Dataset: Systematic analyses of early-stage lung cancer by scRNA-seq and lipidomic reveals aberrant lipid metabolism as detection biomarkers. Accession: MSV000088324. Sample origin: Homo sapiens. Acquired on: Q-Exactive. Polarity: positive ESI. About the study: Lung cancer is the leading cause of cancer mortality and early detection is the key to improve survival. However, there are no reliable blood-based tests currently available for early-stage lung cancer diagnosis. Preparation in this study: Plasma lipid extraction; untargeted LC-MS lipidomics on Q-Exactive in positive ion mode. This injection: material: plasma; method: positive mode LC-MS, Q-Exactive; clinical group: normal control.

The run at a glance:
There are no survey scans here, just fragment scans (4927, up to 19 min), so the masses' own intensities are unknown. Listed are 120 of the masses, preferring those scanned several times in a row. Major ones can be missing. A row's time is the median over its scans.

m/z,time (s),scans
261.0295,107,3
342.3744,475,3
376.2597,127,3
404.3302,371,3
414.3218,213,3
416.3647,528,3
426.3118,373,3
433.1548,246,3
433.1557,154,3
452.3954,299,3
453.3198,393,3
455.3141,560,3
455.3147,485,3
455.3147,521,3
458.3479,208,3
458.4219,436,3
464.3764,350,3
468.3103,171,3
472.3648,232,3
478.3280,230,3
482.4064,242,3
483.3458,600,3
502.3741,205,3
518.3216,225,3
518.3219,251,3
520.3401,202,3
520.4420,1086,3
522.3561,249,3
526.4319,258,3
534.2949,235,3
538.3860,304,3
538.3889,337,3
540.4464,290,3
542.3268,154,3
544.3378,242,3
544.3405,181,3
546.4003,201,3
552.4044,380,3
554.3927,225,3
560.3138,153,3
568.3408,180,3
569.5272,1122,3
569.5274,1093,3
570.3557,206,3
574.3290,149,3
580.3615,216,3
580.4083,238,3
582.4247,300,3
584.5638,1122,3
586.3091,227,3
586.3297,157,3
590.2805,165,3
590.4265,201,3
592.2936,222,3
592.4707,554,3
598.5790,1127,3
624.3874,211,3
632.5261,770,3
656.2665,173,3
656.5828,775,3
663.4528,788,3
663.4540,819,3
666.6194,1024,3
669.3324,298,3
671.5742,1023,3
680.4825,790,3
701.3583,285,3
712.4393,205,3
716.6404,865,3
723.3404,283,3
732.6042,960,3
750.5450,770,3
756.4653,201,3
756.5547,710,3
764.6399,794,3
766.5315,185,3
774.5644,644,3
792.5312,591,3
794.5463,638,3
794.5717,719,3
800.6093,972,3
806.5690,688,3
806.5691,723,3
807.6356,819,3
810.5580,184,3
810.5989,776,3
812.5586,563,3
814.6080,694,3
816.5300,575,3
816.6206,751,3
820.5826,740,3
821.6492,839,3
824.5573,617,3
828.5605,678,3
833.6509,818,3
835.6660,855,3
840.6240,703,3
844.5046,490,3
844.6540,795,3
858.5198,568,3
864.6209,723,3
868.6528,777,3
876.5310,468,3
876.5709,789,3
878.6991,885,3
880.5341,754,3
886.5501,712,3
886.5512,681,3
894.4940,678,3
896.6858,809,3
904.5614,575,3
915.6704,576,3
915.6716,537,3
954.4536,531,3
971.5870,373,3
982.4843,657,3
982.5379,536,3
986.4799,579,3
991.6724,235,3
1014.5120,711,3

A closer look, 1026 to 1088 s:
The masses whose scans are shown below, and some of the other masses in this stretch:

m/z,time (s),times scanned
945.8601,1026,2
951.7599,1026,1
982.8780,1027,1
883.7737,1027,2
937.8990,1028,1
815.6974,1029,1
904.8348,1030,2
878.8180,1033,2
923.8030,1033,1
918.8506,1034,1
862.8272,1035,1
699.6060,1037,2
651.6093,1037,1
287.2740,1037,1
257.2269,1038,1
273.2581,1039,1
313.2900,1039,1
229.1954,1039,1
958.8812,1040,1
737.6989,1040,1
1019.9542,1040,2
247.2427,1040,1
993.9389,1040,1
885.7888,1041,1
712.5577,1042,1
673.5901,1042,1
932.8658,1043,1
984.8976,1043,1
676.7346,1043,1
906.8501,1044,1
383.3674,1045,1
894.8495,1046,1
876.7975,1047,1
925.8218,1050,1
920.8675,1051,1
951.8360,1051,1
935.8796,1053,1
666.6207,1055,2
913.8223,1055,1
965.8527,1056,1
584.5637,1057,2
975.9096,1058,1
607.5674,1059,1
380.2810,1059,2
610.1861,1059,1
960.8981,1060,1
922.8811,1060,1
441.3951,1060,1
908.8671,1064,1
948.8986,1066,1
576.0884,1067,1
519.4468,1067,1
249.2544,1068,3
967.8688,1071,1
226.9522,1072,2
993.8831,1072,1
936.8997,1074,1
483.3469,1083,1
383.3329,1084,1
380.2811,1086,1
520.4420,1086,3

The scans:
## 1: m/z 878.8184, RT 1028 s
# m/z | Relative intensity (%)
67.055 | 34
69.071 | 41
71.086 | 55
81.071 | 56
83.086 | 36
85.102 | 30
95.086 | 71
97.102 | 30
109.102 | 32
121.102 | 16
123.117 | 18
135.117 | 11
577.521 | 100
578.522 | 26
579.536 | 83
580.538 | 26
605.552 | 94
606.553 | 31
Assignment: Composition C55H108NO6+; not identified further. Likely class: Glycerolipids.
Peak assignments: m/z 605.552 C39H73O4+ | m/z 579.536 C37H71O4+ | m/z 577.521 C37H69O4+ | m/z 135.117 C10H15+ | m/z 123.117 C9H15+ | m/z 121.102 C9H13+ | m/z 109.102 C8H13+ | m/z 97.102 C7H13+ | m/z 95.086 C7H11+ | m/z 85.102 C6H13+ | m/z 83.086 C6H11+ | m/z 81.071 C6H9+ | m/z 71.086 C5H11+ | m/z 69.071 C5H9+ | m/z 67.055 C5H7+

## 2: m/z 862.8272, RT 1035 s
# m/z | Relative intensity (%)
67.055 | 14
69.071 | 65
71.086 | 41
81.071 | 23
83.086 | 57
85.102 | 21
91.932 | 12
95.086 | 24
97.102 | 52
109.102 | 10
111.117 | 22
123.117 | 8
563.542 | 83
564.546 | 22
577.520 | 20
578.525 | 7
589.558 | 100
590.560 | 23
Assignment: Composition C55H108NO5+; not identified further.
Peak assignments: m/z 589.558 C39H73O3+ | m/z 577.520 C37H69O4+ | m/z 563.542 C37H71O3+ | m/z 123.117 C9H15+ | m/z 111.117 C8H15+ | m/z 109.102 C8H13+ | m/z 97.102 C7H13+ | m/z 95.086 C7H11+ | m/z 85.102 C6H13+ | m/z 83.086 C6H11+ | m/z 81.071 C6H9+ | m/z 71.086 C5H11+ | m/z 69.071 C5H9+ | m/z 67.055 C5H7+

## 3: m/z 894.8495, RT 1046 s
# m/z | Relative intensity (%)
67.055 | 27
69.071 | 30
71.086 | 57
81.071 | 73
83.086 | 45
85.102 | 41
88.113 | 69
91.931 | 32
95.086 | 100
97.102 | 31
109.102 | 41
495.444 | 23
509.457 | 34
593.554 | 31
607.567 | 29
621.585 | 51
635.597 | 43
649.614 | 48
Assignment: Composition C56H112NO6+; not identified further. Likely class: Glycerolipids.
Peak assignments: m/z 649.614 C42H81O4+ | m/z 635.597 C41H79O4+ | m/z 621.585 C40H77O4+ | m/z 607.567 C39H75O4+ | m/z 593.554 C38H73O4+ | m/z 509.457 C32H61O4+ | m/z 495.444 C31H59O4+ | m/z 109.102 C8H13+ | m/z 97.102 C7H13+ | m/z 95.086 C7H11+ | m/z 85.102 C6H13+ | m/z 83.086 C6H11+ | m/z 81.071 C6H9+ | m/z 71.086 C5H11+ | m/z 69.071 C5H9+ | m/z 67.055 C5H7+

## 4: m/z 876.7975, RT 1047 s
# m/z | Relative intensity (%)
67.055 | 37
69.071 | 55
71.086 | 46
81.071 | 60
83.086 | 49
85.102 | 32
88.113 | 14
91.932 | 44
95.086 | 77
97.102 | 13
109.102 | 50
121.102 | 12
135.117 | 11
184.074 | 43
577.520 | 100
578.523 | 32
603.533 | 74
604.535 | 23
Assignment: Level 4: C55H106NO6+.
Peak assignments: m/z 577.520 C37H69O4+ | m/z 135.117 C10H15+ | m/z 121.102 C9H13+ | m/z 109.102 C8H13+ | m/z 97.102 C7H13+ | m/z 95.086 C7H11+ | m/z 88.113 C5H14N+ | m/z 85.102 C6H13+ | m/z 83.086 C6H11+ | m/z 81.071 C6H9+ | m/z 71.086 C5H11+ | m/z 69.071 C5H9+ | m/z 67.055 C5H7+

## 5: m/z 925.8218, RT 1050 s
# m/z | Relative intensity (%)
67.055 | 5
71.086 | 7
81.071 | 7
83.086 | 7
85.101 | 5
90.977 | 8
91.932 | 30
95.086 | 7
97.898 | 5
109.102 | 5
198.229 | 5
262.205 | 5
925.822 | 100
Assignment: Composition C58H110NaO6+; not identified further. Another ion of the same compound would help confirm this.

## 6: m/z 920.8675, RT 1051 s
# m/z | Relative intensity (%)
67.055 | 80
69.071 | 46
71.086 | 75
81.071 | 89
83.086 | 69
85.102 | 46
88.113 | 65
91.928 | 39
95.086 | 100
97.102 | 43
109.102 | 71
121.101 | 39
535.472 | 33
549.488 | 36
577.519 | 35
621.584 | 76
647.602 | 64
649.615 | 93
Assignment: Composition C58H114NO6+; not identified further.
Peak assignments: m/z 649.615 C42H81O4+ | m/z 647.602 C42H79O4+ | m/z 621.584 C40H77O4+ | m/z 577.519 C37H69O4+ | m/z 549.488 C35H65O4+ | m/z 535.472 C34H63O4+ | m/z 121.101 C9H13+ | m/z 109.102 C8H13+ | m/z 97.102 C7H13+ | m/z 95.086 C7H11+ | m/z 85.102 C6H13+ | m/z 83.086 C6H11+ | m/z 81.071 C6H9+ | m/z 71.086 C5H11+ | m/z 69.071 C5H9+ | m/z 67.055 C5H7+

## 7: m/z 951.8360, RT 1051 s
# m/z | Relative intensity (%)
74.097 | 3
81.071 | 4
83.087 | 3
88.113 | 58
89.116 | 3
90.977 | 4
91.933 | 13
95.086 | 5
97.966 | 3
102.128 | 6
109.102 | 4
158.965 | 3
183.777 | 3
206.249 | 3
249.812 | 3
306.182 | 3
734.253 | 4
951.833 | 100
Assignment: Composition C60H112NaO6+; not identified further. Another ion of the same compound would help confirm this.

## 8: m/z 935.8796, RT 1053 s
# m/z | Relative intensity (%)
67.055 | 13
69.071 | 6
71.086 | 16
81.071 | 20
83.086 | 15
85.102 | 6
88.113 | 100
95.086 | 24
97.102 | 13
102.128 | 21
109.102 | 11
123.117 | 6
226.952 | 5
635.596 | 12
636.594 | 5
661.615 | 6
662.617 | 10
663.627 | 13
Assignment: Composition C59H116NO6+; not identified further. Likely class: Glycerolipids. The selected precursor is its M+1 isotope peak.

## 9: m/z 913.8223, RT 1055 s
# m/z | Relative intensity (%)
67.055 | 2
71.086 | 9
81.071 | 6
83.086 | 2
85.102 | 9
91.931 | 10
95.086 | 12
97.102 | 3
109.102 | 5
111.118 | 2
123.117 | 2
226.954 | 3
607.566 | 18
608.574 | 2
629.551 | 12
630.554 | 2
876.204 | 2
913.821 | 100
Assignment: Best ion formula, uncertain: C57H110NaO6+.
Peak assignments: m/z 913.821 precursor | m/z 629.551 C39H74NaO4+ | m/z 123.117 C9H15+ | m/z 111.118 C8H15+ | m/z 109.102 C8H13+ | m/z 97.102 C7H13+ | m/z 95.086 C7H11+ | m/z 85.102 C6H13+ | m/z 83.086 C6H11+ | m/z 81.071 C6H9+ | m/z 71.086 C5H11+ | m/z 67.055 C5H7+

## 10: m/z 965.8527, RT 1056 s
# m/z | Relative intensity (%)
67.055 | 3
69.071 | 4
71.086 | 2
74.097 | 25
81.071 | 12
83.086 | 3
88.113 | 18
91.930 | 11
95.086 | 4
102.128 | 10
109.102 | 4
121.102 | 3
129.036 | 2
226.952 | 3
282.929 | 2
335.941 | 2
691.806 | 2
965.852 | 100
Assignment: Composition C61H114NaO6+; not identified further. Another ion of the same compound would help confirm this.

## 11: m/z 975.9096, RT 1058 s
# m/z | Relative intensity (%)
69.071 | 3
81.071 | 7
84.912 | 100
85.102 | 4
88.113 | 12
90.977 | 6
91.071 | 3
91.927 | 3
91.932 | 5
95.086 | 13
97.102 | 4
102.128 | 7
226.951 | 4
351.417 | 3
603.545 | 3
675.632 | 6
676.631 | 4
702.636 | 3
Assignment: Composition C61H119N2O6+; not identified further. Another ion of the same compound would help confirm this. Much of the strong signal is not assigned to this ion.

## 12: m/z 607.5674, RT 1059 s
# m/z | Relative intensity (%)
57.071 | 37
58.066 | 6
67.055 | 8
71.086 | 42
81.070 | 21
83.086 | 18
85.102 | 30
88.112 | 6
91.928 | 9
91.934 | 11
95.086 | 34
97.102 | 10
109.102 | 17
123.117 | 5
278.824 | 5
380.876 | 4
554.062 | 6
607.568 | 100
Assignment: Likely formula C39H76O5 ([M+H-H2O]+, ion C39H75O4+). Likely class: Glycerolipids.
Peak assignments: m/z 607.568 precursor | m/z 123.117 C9H15+ | m/z 109.102 C8H13+ | m/z 97.102 C7H13+ | m/z 95.086 C7H11+ | m/z 85.102 C6H13+ | m/z 83.086 C6H11+ | m/z 81.070 C6H9+ | m/z 71.086 C5H11+ | m/z 67.055 C5H7+ | m/z 57.071 C4H9+

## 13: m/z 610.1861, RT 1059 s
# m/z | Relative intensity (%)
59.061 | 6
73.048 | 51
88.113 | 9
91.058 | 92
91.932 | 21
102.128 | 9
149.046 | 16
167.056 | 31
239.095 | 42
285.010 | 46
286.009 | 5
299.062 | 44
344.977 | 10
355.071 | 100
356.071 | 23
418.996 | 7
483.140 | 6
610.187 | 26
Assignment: Reads as siloxane background ion.

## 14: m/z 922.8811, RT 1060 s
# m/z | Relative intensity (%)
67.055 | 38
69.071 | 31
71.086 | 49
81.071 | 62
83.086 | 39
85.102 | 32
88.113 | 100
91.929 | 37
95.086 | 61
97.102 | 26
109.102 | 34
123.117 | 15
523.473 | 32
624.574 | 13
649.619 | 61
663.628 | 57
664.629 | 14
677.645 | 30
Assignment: Composition C58H116NO6+; not identified further.
Peak assignments: m/z 677.645 C44H85O4+ | m/z 663.628 C43H83O4+ | m/z 649.619 C42H81O4+ | m/z 523.473 C33H63O4+ | m/z 123.117 C9H15+ | m/z 109.102 C8H13+ | m/z 97.102 C7H13+ | m/z 95.086 C7H11+ | m/z 85.102 C6H13+ | m/z 83.086 C6H11+ | m/z 81.071 C6H9+ | m/z 71.086 C5H11+ | m/z 69.071 C5H9+ | m/z 67.055 C5H7+

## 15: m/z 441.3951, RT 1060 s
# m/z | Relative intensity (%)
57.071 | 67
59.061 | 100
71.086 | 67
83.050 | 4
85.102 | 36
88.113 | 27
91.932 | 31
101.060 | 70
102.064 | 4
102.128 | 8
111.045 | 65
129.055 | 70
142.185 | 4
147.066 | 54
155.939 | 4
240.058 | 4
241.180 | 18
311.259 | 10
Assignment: Likely formula C27H52O4 ([M+H]+, ion C27H53O4+). Likely class: Fatty Acyls.
Peak assignments: m/z 311.259 C19H35O3+ | m/z 241.180 C14H25O3+ | m/z 147.066 C6H11O4+ | m/z 129.055 C6H9O3+ | m/z 111.045 C6H7O2+ | m/z 101.060 C5H9O2+ | m/z 85.102 C6H13+ | m/z 83.050 C5H7O+ | m/z 71.086 C5H11+ | m/z 57.071 C4H9+
Structure candidates for C27H52O4 [M+H]+, most likely first: CCCCCCCCCCCCCOC(=O)CCCCC(=O)OCCCCCCCC (in silico) (0.14) | other (0.86)

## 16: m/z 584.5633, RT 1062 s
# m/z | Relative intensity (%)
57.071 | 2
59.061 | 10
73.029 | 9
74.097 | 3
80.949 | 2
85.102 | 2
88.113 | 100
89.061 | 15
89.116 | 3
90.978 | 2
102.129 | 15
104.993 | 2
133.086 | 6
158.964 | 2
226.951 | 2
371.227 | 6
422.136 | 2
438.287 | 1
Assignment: Low-mass fragments fit 102.129 C6H16N+, 89.061 C4H9O2+, 88.113 C5H14N+, 73.029 C3H5O2+. Commonly read as 89.061 (polyethylene glycol unit), though other structures fit. Tentative formulas, best first: C36H74NO4+ 0.63.

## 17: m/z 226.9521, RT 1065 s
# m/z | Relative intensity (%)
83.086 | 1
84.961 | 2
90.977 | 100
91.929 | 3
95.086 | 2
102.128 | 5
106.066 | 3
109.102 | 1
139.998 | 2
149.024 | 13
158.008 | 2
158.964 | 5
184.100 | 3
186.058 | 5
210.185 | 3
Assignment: Reads as salt cluster ion.

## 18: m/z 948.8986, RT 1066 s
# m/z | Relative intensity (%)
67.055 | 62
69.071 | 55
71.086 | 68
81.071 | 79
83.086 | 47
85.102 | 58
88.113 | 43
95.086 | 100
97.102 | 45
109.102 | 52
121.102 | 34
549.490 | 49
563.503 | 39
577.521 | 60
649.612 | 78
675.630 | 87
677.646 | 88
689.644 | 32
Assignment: Composition C60H118NO6+; not identified further. Likely class: Glycerolipids.
Peak assignments: m/z 689.644 C45H85O4+ | m/z 677.646 C44H85O4+ | m/z 675.630 C44H83O4+ | m/z 649.612 C42H81O4+ | m/z 577.521 C37H69O4+ | m/z 563.503 C36H67O4+ | m/z 549.490 C35H65O4+ | m/z 121.102 C9H13+ | m/z 109.102 C8H13+ | m/z 97.102 C7H13+ | m/z 95.086 C7H11+ | m/z 85.102 C6H13+ | m/z 83.086 C6H11+ | m/z 81.071 C6H9+ | m/z 71.086 C5H11+ | m/z 69.071 C5H9+ | m/z 67.055 C5H7+

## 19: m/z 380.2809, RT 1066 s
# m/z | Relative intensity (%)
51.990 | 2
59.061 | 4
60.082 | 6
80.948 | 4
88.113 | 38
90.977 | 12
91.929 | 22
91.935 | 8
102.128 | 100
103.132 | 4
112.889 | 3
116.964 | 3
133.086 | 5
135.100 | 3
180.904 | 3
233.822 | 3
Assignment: Low-mass fragments fit 102.128 C6H16N+, 88.113 C5H14N+, 60.082 C3H10N+. Tentative formulas, best first: C22H38NO4+ 0.46.

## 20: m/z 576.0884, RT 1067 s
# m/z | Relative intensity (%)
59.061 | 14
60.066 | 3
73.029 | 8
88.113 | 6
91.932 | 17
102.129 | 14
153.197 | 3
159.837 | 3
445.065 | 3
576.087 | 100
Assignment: Low-mass fragments fit 102.129 C6H16N+, 88.113 C5H14N+, 73.029 C3H5O2+, 59.061 C2H7N2+.

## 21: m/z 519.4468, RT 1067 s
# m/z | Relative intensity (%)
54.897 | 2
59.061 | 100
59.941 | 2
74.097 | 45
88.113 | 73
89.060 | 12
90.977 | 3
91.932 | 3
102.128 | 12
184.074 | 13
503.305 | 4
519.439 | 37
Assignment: Low-mass fragments fit 102.128 C6H16N+, 89.060 C4H9O2+, 88.113 C5H14N+, 74.097 C4H12N+, 59.061 C2H7N2+.

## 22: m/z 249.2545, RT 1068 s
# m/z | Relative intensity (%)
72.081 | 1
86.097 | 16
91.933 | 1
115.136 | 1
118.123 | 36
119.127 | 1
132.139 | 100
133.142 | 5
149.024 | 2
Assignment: Low-mass fragments fit 132.139 C7H18NO+, 118.123 C6H16NO+.

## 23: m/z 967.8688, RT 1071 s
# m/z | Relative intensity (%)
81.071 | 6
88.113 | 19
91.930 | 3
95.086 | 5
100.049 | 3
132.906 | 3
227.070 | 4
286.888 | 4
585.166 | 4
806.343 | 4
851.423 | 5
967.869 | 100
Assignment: A weak lead: HexCer 52:2;O2, C58H111NO8, [M+NH4]+.

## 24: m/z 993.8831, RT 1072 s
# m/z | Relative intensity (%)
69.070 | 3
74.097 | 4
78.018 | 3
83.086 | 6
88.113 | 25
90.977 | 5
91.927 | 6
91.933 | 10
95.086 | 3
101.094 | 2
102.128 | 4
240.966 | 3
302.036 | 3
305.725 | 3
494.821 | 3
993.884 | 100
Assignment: Composition C63H118NaO6+; not identified further. Another ion of the same compound would help confirm this.

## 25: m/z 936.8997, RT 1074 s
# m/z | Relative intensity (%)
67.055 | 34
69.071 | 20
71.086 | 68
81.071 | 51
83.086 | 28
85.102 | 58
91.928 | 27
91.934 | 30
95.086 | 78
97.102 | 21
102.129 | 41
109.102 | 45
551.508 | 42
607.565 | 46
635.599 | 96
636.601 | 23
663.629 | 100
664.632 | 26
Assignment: Composition C59H118NO6+; not identified further. Likely class: Glycerolipids.
Peak assignments: m/z 663.629 C43H83O4+ | m/z 635.599 C41H79O4+ | m/z 607.565 C39H75O4+ | m/z 551.508 C35H67O4+ | m/z 109.102 C8H13+ | m/z 97.102 C7H13+ | m/z 95.086 C7H11+ | m/z 85.102 C6H13+ | m/z 83.086 C6H11+ | m/z 81.071 C6H9+ | m/z 71.086 C5H11+ | m/z 69.071 C5H9+ | m/z 67.055 C5H7+

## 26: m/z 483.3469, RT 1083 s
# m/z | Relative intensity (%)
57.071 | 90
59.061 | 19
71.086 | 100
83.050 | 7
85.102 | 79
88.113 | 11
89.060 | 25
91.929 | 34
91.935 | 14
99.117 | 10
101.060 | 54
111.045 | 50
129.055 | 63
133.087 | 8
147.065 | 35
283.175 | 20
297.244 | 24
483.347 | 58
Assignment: Tentatively 2-O-(8-methylnonyl) 1-O-undecyl benzene-1,2-dicarboxylate, CCCCCCCCCCCOC(=O)c1ccccc1C(=O)OCCCCCCCC(C)C or a related isomer (C29H48O4, [M+Na]+). Another ion of the same compound would help confirm this.
Peak assignments: m/z 483.347 precursor | m/z 147.065 C6H11O4+ | m/z 129.055 C6H9O3+ | m/z 111.045 C6H7O2+ | m/z 101.060 C5H9O2+ | m/z 99.117 C7H15+ | m/z 85.102 C6H13+ | m/z 83.050 C5H7O+ | m/z 71.086 C5H11+ | m/z 57.071 C4H9+

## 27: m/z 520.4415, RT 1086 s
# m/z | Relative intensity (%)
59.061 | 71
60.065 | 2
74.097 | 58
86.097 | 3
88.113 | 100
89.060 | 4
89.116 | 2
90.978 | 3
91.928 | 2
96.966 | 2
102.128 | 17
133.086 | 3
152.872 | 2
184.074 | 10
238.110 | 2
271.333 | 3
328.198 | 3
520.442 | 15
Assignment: Low-mass fragments fit 102.128 C6H16N+, 88.113 C5H14N+, 74.097 C4H12N+, 59.061 C2H7N2+.

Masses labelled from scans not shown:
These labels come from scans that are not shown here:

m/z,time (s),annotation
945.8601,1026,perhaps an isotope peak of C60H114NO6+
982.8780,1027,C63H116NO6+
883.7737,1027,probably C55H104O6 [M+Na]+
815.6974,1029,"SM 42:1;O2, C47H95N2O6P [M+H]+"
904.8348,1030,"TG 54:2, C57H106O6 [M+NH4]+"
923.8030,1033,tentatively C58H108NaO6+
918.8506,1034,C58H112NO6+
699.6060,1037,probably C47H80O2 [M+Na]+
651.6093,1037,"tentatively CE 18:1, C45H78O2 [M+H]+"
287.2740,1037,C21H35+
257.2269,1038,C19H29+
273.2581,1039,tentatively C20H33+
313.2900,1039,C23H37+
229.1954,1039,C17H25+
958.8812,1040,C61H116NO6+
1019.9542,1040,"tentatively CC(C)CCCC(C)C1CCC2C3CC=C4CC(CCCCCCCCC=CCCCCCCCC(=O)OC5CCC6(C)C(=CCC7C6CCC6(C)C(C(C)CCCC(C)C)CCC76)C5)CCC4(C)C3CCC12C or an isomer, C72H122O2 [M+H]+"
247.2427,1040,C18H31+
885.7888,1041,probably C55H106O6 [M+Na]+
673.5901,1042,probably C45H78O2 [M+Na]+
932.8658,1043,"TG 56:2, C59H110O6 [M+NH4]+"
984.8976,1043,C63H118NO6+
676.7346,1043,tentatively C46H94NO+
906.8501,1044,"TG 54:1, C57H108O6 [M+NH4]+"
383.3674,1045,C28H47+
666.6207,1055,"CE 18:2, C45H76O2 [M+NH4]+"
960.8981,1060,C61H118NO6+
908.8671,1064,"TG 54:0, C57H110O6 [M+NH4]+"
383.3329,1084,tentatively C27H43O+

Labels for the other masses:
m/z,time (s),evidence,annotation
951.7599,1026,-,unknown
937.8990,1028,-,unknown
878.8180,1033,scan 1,C55H108NO6+
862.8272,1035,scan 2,C55H108NO5+
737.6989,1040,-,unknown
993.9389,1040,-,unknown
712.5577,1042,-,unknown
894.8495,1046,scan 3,C56H112NO6+
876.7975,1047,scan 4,C55H106NO6+
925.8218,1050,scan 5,probably C58H110NaO6+
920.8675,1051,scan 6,C58H114NO6+
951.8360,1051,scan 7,probably C60H112NaO6+
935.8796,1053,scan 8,perhaps an isotope peak of C59H116NO6+
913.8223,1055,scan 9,tentatively C57H110NaO6+
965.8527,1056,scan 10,probably C61H114NaO6+
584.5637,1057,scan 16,unknown
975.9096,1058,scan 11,probably C61H119N2O6+ (the spectrum may be mixed)
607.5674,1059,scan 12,probably C39H76O5 [M+H-H2O]+
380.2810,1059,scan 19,unknown
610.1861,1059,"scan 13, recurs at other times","probably a siloxane background ion (perhaps background, or a peak's tail)"
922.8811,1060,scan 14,C58H116NO6+
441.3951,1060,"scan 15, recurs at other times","probably C27H52O4 [M+H]+ (perhaps background, or a peak's tail)"
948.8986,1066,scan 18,C60H118NO6+
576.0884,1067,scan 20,unknown
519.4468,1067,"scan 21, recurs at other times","unknown (perhaps background, or a peak's tail)"
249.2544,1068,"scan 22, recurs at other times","unknown (perhaps background, or a peak's tail)"
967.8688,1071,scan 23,"tentatively HexCer 52:2;O2, C58H111NO8 [M+NH4]+"
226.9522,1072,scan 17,probably a salt cluster ion
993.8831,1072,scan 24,probably C63H118NaO6+
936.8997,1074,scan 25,C59H118NO6+
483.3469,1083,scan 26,"tentatively 2-O-(8-methylnonyl) 1-O-undecyl benzene-1,2-dicarboxylate or an isomer, C29H48O4 [M+Na]+, usually a lab contaminant"
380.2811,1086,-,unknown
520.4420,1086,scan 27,unknown